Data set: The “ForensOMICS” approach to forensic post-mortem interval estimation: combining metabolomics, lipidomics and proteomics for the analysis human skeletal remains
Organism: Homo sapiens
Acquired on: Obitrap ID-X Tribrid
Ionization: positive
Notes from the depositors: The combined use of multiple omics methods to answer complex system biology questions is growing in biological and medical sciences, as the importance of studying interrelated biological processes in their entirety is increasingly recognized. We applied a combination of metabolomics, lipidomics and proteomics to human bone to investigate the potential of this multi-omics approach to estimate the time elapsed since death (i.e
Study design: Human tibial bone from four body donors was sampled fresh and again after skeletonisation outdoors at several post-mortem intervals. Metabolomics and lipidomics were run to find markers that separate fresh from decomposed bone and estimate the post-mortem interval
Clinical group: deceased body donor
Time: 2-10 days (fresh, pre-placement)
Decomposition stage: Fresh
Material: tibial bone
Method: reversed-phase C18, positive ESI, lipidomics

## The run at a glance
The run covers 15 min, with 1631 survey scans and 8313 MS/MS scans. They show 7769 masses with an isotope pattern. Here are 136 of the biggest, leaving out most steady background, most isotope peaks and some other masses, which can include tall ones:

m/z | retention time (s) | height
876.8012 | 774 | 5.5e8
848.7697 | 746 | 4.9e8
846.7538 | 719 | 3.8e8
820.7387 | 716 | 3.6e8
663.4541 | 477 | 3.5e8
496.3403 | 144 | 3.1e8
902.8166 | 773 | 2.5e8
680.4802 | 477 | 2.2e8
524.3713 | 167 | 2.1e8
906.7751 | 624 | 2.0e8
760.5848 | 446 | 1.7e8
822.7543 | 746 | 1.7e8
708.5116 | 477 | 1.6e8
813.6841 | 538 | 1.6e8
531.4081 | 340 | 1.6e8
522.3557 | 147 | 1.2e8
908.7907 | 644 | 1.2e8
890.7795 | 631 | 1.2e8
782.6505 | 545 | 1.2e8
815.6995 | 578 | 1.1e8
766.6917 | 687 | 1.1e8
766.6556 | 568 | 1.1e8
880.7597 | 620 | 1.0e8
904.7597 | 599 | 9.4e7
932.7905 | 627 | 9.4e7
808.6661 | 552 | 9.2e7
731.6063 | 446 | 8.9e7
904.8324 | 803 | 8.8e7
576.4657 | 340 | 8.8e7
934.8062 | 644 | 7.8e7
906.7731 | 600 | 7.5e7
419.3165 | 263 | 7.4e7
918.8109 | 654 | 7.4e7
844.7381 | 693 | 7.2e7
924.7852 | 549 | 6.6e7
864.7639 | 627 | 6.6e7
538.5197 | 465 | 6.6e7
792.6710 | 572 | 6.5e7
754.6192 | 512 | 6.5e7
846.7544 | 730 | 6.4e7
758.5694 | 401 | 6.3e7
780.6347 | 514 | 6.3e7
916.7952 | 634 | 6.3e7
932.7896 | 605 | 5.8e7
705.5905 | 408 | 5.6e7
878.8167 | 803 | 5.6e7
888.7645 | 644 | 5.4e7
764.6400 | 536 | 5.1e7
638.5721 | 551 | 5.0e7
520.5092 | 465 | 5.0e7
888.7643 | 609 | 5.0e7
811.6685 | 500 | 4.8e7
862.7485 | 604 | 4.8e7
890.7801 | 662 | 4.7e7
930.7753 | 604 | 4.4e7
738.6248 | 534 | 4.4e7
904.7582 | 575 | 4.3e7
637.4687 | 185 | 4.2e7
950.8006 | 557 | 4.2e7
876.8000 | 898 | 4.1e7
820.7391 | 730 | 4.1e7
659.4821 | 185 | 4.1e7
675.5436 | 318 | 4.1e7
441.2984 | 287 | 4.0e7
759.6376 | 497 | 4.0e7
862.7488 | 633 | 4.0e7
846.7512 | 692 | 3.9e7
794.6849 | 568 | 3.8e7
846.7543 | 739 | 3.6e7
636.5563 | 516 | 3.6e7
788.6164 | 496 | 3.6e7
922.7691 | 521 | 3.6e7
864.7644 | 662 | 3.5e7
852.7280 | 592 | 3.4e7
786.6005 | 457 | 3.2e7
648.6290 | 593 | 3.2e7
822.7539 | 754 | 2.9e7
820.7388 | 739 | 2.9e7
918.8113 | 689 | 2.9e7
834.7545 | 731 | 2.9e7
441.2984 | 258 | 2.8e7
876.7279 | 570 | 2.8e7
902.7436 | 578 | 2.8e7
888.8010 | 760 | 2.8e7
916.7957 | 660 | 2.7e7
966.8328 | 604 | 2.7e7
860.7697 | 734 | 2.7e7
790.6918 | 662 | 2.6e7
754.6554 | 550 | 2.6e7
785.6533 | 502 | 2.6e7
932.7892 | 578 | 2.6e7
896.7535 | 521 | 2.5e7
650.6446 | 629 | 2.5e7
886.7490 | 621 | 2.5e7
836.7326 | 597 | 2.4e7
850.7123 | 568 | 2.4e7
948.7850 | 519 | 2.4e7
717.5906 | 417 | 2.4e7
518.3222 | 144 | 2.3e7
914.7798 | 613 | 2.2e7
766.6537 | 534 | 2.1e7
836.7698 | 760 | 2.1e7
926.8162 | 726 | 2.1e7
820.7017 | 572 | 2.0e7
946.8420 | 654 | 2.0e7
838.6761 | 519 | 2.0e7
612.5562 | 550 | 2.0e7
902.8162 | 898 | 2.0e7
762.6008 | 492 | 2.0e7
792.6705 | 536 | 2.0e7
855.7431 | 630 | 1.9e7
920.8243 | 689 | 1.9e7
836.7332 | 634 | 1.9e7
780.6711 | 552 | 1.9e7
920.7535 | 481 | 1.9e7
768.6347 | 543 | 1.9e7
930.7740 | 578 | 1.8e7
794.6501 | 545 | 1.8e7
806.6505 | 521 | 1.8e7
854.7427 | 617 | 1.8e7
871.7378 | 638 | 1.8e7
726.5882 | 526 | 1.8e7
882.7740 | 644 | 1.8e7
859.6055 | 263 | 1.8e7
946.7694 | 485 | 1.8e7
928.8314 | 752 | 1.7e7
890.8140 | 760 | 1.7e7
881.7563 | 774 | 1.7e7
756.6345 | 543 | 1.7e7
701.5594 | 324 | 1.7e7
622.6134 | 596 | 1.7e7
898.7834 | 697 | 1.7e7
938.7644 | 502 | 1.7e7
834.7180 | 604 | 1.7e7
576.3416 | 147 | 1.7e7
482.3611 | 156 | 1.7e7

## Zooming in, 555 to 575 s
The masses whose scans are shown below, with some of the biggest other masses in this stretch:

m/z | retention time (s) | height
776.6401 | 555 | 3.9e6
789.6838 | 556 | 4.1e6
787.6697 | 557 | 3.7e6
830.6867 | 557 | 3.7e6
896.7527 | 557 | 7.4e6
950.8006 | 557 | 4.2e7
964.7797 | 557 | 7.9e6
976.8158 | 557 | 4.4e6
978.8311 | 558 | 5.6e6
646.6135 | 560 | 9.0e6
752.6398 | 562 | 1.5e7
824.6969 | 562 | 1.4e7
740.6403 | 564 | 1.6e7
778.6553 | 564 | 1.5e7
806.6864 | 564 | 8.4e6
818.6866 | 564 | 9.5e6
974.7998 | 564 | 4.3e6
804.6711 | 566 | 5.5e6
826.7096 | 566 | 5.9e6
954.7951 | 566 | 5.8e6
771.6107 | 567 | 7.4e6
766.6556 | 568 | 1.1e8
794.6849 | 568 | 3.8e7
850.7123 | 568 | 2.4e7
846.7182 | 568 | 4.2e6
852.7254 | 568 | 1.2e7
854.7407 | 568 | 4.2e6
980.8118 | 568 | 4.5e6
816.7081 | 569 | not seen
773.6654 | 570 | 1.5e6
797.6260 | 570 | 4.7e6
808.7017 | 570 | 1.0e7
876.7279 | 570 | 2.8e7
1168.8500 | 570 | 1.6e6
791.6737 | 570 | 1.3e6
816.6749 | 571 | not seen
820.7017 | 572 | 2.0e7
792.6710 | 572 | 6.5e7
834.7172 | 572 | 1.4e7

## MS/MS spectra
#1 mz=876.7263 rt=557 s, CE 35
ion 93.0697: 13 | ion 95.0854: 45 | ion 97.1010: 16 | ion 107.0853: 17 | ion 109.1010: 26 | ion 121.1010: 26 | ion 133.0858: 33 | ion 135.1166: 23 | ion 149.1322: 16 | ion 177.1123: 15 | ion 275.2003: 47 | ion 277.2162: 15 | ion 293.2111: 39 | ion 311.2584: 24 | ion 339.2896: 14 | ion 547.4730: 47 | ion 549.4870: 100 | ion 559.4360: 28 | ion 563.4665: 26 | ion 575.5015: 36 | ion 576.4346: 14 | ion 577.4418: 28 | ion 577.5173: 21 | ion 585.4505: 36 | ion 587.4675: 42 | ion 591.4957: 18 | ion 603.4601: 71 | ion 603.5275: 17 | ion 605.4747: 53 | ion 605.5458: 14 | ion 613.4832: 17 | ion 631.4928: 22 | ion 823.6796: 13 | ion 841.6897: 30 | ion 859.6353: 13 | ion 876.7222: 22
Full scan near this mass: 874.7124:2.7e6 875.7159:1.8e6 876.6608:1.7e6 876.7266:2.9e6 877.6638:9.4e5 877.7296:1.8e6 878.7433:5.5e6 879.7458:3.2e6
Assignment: Tentative composition C53H98NO8+.
Peak assignments: 93.0697 C7H9+; 95.0854 C7H11+; 97.1010 C7H13+; 107.0853 C8H11+; 109.1010 C8H13+; 121.1010 C9H13+; 135.1166 C10H15+; 149.1322 C11H17+; 275.2003 C18H27O2+; 277.2162 C18H29O2+; 293.2111 C18H29O3+; 311.2584 C19H35O3+; 339.2896 C21H39O3+; 547.4730 C35H63O4+; 549.4870 C35H65O4+; 559.4360 C35H59O5+; 563.4665 C35H63O5+; 575.5015 C37H67O4+; 577.5173 C37H69O4+; 587.4675 C37H63O5+; 591.4957 C37H67O5+; 603.4601 C37H63O6+; 605.4747 C37H65O6+; 631.4928 C39H67O6+; 823.6796 C53H91O6+; 841.6897 C53H93O7+; 876.7222 C53H98NO8+ precursor

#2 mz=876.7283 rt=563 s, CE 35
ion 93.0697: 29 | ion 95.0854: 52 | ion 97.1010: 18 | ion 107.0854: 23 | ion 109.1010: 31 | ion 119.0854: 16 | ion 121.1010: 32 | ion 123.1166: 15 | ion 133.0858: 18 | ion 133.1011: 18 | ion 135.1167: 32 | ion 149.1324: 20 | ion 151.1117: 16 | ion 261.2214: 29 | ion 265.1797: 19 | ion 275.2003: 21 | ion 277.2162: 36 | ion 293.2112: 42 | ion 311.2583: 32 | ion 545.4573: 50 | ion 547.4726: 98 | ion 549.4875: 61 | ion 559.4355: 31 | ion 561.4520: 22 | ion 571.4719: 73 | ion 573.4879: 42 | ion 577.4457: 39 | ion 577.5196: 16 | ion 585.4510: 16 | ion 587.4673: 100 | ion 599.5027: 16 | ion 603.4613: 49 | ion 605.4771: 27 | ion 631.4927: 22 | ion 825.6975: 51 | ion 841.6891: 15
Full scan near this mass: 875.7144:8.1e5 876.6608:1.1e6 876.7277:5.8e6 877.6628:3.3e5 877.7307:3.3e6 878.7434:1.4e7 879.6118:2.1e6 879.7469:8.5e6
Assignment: Tentative composition C53H98NO8+.
Peak assignments: 93.0697 C7H9+; 95.0854 C7H11+; 97.1010 C7H13+; 107.0854 C8H11+; 109.1010 C8H13+; 119.0854 C9H11+; 121.1010 C9H13+; 123.1166 C9H15+; 135.1167 C10H15+; 149.1324 C11H17+; 151.1117 C10H15O+; 261.2214 C18H29O+; 265.1797 C16H25O3+; 275.2003 C18H27O2+; 277.2162 C18H29O2+; 293.2112 C18H29O3+; 311.2583 C19H35O3+; 545.4573 C35H61O4+; 547.4726 C35H63O4+; 549.4875 C35H65O4+; 559.4355 C35H59O5+; 561.4520 C35H61O5+; 571.4719 C37H63O4+; 573.4879 C37H65O4+; 577.4457 C35H61O6+; 577.5196 C37H69O4+; 587.4673 C37H63O5+; 599.5027 C39H67O4+; 603.4613 C37H63O6+; 605.4771 C37H65O6+; 631.4927 C39H67O6+; 841.6891 C53H93O7+

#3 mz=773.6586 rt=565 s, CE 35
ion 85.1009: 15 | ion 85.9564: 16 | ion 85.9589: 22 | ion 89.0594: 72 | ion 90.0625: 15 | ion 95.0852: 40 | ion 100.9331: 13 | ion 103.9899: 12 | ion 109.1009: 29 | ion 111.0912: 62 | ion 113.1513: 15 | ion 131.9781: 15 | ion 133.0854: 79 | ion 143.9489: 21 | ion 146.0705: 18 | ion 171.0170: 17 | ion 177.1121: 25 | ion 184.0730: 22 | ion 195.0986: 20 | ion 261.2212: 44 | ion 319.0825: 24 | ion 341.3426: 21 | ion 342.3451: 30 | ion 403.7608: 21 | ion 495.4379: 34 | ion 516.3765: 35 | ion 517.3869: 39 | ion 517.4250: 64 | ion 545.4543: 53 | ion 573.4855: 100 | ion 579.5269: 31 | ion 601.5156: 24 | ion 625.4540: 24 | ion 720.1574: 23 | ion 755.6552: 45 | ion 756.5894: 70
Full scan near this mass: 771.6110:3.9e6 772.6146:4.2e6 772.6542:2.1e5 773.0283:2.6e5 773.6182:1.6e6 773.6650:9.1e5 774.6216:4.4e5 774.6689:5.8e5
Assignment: Fragments with one fitting formula: 146.0705 C8H8N3+, 111.0912 C6H11N2+, 109.1009 C8H13+, 95.0852 C7H11+, 89.0594 C4H9O2+, 85.1009 C6H13+. Possible markers: 89.0594 (polyethylene glycol unit). The spectrum may be mixed.

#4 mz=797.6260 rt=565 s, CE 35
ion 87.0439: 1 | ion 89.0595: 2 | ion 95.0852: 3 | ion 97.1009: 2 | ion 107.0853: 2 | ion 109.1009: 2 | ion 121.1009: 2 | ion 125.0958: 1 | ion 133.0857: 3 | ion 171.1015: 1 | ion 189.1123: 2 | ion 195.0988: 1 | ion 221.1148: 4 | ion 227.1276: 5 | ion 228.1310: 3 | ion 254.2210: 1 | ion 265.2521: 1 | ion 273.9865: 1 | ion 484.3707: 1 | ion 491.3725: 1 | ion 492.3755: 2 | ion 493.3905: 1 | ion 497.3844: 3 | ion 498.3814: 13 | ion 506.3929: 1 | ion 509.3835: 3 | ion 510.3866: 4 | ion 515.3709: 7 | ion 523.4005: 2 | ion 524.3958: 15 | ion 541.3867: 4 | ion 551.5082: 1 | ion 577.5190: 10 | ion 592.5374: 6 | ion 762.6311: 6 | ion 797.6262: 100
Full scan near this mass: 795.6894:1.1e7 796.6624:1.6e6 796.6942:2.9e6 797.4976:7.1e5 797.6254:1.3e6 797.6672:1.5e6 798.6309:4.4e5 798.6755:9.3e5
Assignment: Tentative composition C48H86NaO7+. (p = 0.66) The spectrum may be mixed.
Peak assignments: 87.0439 C4H7O2+; 95.0852 C7H11+; 97.1009 C7H13+; 107.0853 C8H11+; 109.1009 C8H13+; 121.1009 C9H13+; 125.0958 C8H13O+; 171.1015 C9H15O3+; 189.1123 C9H17O4+; 195.0988 C9H16NaO3+; 221.1148 C11H18NaO3+; 227.1276 C12H19O4+; 265.2521 C18H33O+; 491.3725 C30H51O5+; 497.3844 C29H53O6+; 509.3835 C30H53O6+; 523.4005 C31H55O6+; 541.3867 C32H54NaO5+; 577.5190 C37H69O4+; 797.6262 C48H86NaO7+ precursor

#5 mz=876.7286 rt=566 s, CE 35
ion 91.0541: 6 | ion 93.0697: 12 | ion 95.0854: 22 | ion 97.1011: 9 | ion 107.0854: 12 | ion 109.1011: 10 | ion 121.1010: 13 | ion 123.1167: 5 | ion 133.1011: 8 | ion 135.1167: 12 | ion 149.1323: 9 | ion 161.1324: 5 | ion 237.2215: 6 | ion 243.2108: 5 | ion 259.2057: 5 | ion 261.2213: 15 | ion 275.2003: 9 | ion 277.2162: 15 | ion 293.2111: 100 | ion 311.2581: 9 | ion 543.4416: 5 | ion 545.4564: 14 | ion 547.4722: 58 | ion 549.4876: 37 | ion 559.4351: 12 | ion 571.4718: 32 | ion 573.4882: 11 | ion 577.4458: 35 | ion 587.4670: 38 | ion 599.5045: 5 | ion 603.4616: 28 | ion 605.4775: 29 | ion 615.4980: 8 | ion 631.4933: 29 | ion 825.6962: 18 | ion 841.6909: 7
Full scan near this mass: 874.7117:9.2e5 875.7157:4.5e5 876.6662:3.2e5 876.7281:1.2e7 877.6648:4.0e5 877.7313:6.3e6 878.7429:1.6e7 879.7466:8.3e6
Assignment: Tentative composition C53H98NO8+.
Peak assignments: 91.0541 C7H7+; 93.0697 C7H9+; 95.0854 C7H11+; 97.1011 C7H13+; 107.0854 C8H11+; 109.1011 C8H13+; 121.1010 C9H13+; 123.1167 C9H15+; 135.1167 C10H15+; 149.1323 C11H17+; 161.1324 C12H17+; 237.2215 C16H29O+; 243.2108 C18H27+; 259.2057 C18H27O+; 261.2213 C18H29O+; 275.2003 C18H27O2+; 277.2162 C18H29O2+; 293.2111 C18H29O3+; 311.2581 C19H35O3+; 543.4416 C35H59O4+; 545.4564 C35H61O4+; 547.4722 C35H63O4+; 549.4876 C35H65O4+; 559.4351 C35H59O5+; 571.4718 C37H63O4+; 573.4882 C37H65O4+; 577.4458 C35H61O6+; 587.4670 C37H63O5+; 599.5045 C39H67O4+; 603.4616 C37H63O6+; 605.4775 C37H65O6+; 615.4980 C39H67O5+; 631.4933 C39H67O6+; 841.6909 C53H93O7+

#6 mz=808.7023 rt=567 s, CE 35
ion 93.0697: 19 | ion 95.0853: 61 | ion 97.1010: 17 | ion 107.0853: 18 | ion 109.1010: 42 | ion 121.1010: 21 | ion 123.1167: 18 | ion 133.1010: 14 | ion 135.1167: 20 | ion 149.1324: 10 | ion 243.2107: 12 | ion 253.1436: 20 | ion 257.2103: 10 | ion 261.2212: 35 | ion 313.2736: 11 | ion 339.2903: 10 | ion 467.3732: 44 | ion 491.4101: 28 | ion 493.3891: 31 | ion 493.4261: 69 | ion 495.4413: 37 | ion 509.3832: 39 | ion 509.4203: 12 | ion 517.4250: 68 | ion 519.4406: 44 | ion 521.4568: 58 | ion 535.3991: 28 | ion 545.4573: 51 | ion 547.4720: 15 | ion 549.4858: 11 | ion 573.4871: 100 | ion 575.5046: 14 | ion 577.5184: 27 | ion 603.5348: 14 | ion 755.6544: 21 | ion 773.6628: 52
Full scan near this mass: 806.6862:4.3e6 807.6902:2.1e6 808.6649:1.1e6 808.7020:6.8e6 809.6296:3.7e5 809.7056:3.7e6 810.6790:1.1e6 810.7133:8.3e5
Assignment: Tentative composition C49H94NO7+. (p = 0.86). Class: Glycerolipids.
Peak assignments: 93.0697 C7H9+; 95.0853 C7H11+; 97.1010 C7H13+; 107.0853 C8H11+; 109.1010 C8H13+; 121.1010 C9H13+; 123.1167 C9H15+; 135.1167 C10H15+; 149.1324 C11H17+; 243.2107 C18H27+; 253.1436 C14H21O4+; 257.2103 C15H29O3+; 261.2212 C18H29O+; 313.2736 C19H37O3+; 339.2903 C21H39O3+; 467.3732 C28H51O5+; 491.4101 C31H55O4+; 493.3891 C30H53O5+; 493.4261 C31H57O4+; 495.4413 C31H59O4+; 509.3832 C30H53O6+; 509.4203 C31H57O5+; 519.4406 C33H59O4+; 521.4568 C33H61O4+; 547.4720 C35H63O4+; 549.4858 C35H65O4+; 575.5046 C37H67O4+; 577.5184 C37H69O4+; 603.5348 C39H71O4+; 755.6544 C49H87O5+; 773.6628 C49H89O6+

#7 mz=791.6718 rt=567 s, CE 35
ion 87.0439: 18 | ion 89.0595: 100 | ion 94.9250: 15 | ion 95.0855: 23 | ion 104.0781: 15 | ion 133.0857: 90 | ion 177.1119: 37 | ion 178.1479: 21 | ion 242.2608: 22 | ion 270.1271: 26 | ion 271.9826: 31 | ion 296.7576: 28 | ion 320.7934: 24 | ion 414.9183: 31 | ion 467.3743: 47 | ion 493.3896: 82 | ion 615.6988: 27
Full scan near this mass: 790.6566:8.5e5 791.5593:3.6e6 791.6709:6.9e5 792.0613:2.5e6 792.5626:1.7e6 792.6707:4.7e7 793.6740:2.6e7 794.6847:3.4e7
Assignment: Fragments with one fitting formula: 95.0855 C7H11+, 89.0595 C4H9O2+, 87.0439 C4H7O2+. Possible markers: 89.0595 (polyethylene glycol unit). The spectrum may be mixed.

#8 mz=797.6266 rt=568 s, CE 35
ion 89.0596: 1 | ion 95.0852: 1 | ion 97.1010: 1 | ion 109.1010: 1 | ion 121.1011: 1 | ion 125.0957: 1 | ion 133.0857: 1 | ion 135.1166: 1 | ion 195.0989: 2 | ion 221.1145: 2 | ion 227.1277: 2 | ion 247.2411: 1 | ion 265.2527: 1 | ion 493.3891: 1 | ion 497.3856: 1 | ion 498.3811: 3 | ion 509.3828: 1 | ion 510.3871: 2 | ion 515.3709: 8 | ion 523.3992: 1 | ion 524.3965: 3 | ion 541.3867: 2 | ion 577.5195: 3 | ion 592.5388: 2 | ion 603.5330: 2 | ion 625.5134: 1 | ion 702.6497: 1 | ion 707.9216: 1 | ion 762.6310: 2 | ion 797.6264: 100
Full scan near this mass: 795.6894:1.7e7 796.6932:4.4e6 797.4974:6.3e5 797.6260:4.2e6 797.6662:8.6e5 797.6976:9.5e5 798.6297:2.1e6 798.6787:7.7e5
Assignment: Tentative composition C48H86NaO7+. (p = 0.66).
Peak assignments: 95.0852 C7H11+; 97.1010 C7H13+; 109.1010 C8H13+; 121.1011 C9H13+; 125.0957 C8H13O+; 135.1166 C10H15+; 195.0989 C9H16NaO3+; 221.1145 C11H18NaO3+; 227.1277 C12H19O4+; 247.2411 C18H31+; 265.2527 C18H33O+; 493.3891 C30H53O5+; 523.3992 C31H55O6+; 541.3867 C32H54NaO5+; 577.5195 C37H69O4+; 625.5134 C39H70NaO4+; 797.6264 C48H86NaO7+ precursor

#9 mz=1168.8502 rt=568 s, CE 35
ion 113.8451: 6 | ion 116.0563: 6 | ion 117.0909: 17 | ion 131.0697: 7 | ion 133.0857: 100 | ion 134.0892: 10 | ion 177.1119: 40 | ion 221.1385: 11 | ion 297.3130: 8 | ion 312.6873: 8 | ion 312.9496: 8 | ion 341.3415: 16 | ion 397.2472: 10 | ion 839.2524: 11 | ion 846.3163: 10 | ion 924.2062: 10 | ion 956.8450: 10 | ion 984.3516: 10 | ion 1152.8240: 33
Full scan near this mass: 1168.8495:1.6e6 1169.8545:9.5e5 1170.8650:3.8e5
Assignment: Fragments with one fitting formula: 117.0909 C6H13O2+.

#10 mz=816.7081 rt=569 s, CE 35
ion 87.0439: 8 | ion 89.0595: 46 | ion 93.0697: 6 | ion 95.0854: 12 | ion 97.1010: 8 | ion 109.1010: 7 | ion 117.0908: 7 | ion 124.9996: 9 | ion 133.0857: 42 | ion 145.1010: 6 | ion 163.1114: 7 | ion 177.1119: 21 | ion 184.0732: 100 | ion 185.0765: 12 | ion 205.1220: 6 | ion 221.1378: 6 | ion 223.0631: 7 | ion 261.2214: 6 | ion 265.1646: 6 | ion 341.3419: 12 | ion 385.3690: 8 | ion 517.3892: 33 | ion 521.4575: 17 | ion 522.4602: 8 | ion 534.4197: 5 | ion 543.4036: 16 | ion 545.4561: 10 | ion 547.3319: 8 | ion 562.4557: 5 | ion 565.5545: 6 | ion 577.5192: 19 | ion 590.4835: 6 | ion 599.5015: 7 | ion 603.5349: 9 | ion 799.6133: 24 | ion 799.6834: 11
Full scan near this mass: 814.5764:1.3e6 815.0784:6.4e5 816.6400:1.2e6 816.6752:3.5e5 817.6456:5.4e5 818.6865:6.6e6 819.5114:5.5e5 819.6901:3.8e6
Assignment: Fragments with one fitting formula: 163.1114 C11H15O+, 145.1010 C11H13+, 117.0908 C6H13O2+, 109.1010 C8H13+, 97.1010 C7H13+, 95.0854 C7H11+, 93.0697 C7H9+, 89.0595 C4H9O2+, 87.0439 C4H7O2+. Possible markers: 89.0595 (polyethylene glycol unit).

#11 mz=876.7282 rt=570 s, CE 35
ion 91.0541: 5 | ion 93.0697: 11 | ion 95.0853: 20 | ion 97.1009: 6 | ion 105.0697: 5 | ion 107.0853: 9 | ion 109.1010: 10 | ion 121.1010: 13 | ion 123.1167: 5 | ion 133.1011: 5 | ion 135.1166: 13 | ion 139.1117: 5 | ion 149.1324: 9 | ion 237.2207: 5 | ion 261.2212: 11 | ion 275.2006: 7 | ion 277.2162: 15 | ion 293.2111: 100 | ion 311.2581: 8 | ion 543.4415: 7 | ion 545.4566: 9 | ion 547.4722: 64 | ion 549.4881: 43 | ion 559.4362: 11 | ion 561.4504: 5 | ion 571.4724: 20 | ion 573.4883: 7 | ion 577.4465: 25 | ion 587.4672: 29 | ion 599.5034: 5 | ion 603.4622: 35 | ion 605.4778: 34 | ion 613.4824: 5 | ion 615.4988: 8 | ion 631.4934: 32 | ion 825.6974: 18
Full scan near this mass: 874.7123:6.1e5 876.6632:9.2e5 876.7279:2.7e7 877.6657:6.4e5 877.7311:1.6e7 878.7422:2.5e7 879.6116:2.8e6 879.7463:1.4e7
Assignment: Tentative composition C53H98NO8+.
Peak assignments: 91.0541 C7H7+; 93.0697 C7H9+; 95.0853 C7H11+; 97.1009 C7H13+; 105.0697 C8H9+; 107.0853 C8H11+; 109.1010 C8H13+; 121.1010 C9H13+; 123.1167 C9H15+; 135.1166 C10H15+; 139.1117 C9H15O+; 149.1324 C11H17+; 237.2207 C16H29O+; 261.2212 C18H29O+; 275.2006 C18H27O2+; 277.2162 C18H29O2+; 293.2111 C18H29O3+; 311.2581 C19H35O3+; 543.4415 C35H59O4+; 545.4566 C35H61O4+; 547.4722 C35H63O4+; 549.4881 C35H65O4+; 559.4362 C35H59O5+; 561.4504 C35H61O5+; 571.4724 C37H63O4+; 573.4883 C37H65O4+; 577.4465 C35H61O6+; 587.4672 C37H63O5+; 599.5034 C39H67O4+; 603.4622 C37H63O6+; 605.4778 C37H65O6+; 615.4988 C39H67O5+; 631.4934 C39H67O6+

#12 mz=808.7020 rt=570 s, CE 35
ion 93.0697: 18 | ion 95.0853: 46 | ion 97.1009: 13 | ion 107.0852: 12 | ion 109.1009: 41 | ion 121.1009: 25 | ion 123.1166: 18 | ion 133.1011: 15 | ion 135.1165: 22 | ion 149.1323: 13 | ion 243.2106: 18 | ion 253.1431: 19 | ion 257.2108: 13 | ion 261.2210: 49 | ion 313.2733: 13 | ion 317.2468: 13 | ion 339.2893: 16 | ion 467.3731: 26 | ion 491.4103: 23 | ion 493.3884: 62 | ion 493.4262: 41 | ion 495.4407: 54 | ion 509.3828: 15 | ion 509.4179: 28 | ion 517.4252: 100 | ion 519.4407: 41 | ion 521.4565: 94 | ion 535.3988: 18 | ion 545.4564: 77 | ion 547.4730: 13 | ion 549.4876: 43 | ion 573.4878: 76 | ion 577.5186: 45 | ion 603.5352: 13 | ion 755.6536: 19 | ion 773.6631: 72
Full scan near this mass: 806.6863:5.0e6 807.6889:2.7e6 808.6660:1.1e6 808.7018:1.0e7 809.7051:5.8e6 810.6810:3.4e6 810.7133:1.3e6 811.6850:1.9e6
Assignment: Tentative composition C49H94NO7+. (p = 0.86). Class: Glycerolipids.
Peak assignments: 93.0697 C7H9+; 95.0853 C7H11+; 97.1009 C7H13+; 107.0852 C8H11+; 109.1009 C8H13+; 121.1009 C9H13+; 123.1166 C9H15+; 135.1165 C10H15+; 149.1323 C11H17+; 243.2106 C18H27+; 253.1431 C14H21O4+; 257.2108 C15H29O3+; 261.2210 C18H29O+; 313.2733 C19H37O3+; 317.2468 C21H33O2+; 339.2893 C21H39O3+; 467.3731 C28H51O5+; 491.4103 C31H55O4+; 493.3884 C30H53O5+; 493.4262 C31H57O4+; 495.4407 C31H59O4+; 509.3828 C30H53O6+; 509.4179 C31H57O5+; 519.4407 C33H59O4+; 521.4565 C33H61O4+; 547.4730 C35H63O4+; 549.4876 C35H65O4+; 577.5186 C37H69O4+; 603.5352 C39H71O4+; 755.6536 C49H87O5+; 773.6631 C49H89O6+

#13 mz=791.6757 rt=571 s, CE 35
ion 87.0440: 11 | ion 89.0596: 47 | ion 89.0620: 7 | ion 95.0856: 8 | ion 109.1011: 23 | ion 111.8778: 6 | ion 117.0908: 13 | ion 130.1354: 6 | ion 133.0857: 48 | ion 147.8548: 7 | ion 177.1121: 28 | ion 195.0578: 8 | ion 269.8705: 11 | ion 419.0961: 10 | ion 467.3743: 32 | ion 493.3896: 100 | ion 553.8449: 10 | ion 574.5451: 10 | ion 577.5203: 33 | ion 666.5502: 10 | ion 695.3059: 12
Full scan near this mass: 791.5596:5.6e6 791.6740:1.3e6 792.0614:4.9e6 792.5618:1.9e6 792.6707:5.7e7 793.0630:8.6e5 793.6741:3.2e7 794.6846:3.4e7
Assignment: Tentative composition C49H91O7+. The spectrum may be mixed.
Peak assignments: 87.0440 C4H7O2+; 95.0856 C7H11+; 109.1011 C8H13+; 117.0908 C6H13O2+; 467.3743 C28H51O5+; 493.3896 C30H53O5+; 577.5203 C37H69O4+

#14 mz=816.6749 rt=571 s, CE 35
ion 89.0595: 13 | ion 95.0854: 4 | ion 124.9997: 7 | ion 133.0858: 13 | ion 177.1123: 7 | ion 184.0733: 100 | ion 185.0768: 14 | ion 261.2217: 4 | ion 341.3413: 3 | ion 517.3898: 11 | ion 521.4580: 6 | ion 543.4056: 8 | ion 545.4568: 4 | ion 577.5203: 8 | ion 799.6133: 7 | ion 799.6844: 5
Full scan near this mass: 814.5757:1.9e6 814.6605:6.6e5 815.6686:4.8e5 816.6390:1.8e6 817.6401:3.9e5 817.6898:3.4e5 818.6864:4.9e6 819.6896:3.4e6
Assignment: Fragments with one fitting formula: 89.0595 C4H9O2+.

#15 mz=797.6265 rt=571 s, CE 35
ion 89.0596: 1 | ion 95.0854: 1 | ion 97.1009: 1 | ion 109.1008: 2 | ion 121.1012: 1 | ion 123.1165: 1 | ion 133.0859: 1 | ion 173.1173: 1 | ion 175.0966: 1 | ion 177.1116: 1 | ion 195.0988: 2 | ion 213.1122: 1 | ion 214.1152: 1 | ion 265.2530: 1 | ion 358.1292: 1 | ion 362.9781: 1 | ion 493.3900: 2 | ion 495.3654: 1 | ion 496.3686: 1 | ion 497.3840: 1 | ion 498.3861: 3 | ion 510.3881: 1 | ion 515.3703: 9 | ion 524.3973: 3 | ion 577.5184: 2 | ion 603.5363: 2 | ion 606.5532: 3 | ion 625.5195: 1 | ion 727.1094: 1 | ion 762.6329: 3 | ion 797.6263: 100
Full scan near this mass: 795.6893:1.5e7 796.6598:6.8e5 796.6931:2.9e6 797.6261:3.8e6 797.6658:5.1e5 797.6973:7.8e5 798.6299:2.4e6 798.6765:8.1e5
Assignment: Tentative composition C48H86NaO7+.
Peak assignments: 95.0854 C7H11+; 97.1009 C7H13+; 109.1008 C8H13+; 121.1012 C9H13+; 123.1165 C9H15+; 173.1173 C9H17O3+; 175.0966 C8H15O4+; 195.0988 C9H16NaO3+; 213.1122 C11H17O4+; 265.2530 C18H33O+; 493.3900 C30H53O5+; 497.3840 C29H53O6+; 603.5363 C39H71O4+; 625.5195 C41H69O4+; 797.6263 C48H86NaO7+ precursor

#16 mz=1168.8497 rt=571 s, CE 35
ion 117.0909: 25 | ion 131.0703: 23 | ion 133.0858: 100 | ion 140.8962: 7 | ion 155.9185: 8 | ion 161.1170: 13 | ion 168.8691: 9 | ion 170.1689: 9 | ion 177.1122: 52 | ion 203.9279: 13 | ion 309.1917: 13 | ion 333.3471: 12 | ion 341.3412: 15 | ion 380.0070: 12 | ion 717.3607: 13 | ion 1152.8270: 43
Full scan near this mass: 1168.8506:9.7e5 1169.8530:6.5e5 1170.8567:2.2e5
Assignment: Tentatively CCCCCCCCCCCCCCCCCCOCCOCCOCCOCCOCCOCCOCCOCCOCCOCCOCCOCCOCCOCCOCCOCCOCCOCCOCCOCCO or a related isomer (C58H118O21, [M+NH4]+). (p = 0.50).
Possible structures for C58H118O21 [M+NH4]+ (probability): CCCCCCCCCCCCCCCCCCOCCOCCOCCOCCOCCOCCOCCOCCOCCOCCOCCOCCOCCOCCOCCOCCOCCOCCOCCOCCO: 0.33; none of these: 0.67
Peak assignments: 117.0909 C6H13O2+; 131.0703 C6H11O3+; 161.1170 C8H17O3+; 177.1122 C8H17O4+; 309.1917 C14H29O7+; 341.3412 C22H45O2+

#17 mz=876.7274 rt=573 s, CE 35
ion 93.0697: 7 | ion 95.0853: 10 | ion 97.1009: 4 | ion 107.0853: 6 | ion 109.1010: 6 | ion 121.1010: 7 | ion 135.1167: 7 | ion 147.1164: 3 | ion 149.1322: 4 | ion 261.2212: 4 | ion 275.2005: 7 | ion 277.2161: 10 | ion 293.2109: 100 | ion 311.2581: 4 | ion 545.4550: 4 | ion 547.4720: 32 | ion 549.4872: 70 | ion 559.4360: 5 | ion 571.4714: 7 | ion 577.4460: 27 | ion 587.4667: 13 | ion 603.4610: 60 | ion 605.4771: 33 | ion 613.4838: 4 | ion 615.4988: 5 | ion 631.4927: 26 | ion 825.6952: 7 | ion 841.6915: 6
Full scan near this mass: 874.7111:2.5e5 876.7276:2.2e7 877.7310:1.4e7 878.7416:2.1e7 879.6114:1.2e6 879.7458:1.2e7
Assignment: Tentative composition C53H98NO8+.
Peak assignments: 93.0697 C7H9+; 95.0853 C7H11+; 97.1009 C7H13+; 107.0853 C8H11+; 109.1010 C8H13+; 121.1010 C9H13+; 135.1167 C10H15+; 275.2005 C18H27O2+; 277.2161 C18H29O2+; 293.2109 C18H29O3+; 547.4720 C35H63O4+; 549.4872 C35H65O4+; 559.4360 C35H59O5+; 571.4714 C37H63O4+; 577.4460 C35H61O6+; 587.4667 C37H63O5+; 603.4610 C37H63O6+; 605.4771 C37H65O6+; 615.4988 C39H67O5+; 631.4927 C39H67O6+; 841.6915 C53H93O7+

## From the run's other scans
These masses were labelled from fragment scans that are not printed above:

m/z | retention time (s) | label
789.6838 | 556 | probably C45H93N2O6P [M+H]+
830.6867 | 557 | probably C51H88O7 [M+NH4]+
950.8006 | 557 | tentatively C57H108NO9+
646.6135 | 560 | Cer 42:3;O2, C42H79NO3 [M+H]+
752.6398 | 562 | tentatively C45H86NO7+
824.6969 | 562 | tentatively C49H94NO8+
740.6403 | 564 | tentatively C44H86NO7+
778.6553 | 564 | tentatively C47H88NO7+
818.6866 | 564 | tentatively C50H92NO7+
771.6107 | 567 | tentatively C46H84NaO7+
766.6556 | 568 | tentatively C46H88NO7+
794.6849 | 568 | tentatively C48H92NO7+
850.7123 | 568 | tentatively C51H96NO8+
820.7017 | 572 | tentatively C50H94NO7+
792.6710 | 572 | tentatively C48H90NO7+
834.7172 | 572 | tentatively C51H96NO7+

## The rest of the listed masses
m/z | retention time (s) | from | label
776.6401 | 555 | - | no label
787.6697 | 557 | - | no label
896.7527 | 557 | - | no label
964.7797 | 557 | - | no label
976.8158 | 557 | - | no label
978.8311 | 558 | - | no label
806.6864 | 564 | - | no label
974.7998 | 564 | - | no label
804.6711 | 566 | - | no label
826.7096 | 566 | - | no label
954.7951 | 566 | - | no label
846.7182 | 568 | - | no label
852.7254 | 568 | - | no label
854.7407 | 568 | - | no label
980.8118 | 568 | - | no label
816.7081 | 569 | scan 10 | no label
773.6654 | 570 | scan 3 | no label
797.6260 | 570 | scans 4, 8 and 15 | tentatively C48H86NaO7+ (the spectrum may be mixed)
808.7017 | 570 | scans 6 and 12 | tentatively C49H94NO7+
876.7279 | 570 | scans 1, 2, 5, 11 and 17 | tentatively C53H98NO8+
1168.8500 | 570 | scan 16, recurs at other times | tentatively CCCCCCCCCCCCCCCCCCOCCOCCOCCOCCOCCOCCOCCOCCOCCOCCOCCOCCOCCOCCOCCOCCOCCOCCOCCOCCO or an isomer, C58H118O21 [M+NH4]+, usually a lab contaminant (perhaps background, or a peak's tail)
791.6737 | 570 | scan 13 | tentatively C49H91O7+ (the spectrum may be mixed)
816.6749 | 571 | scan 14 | no label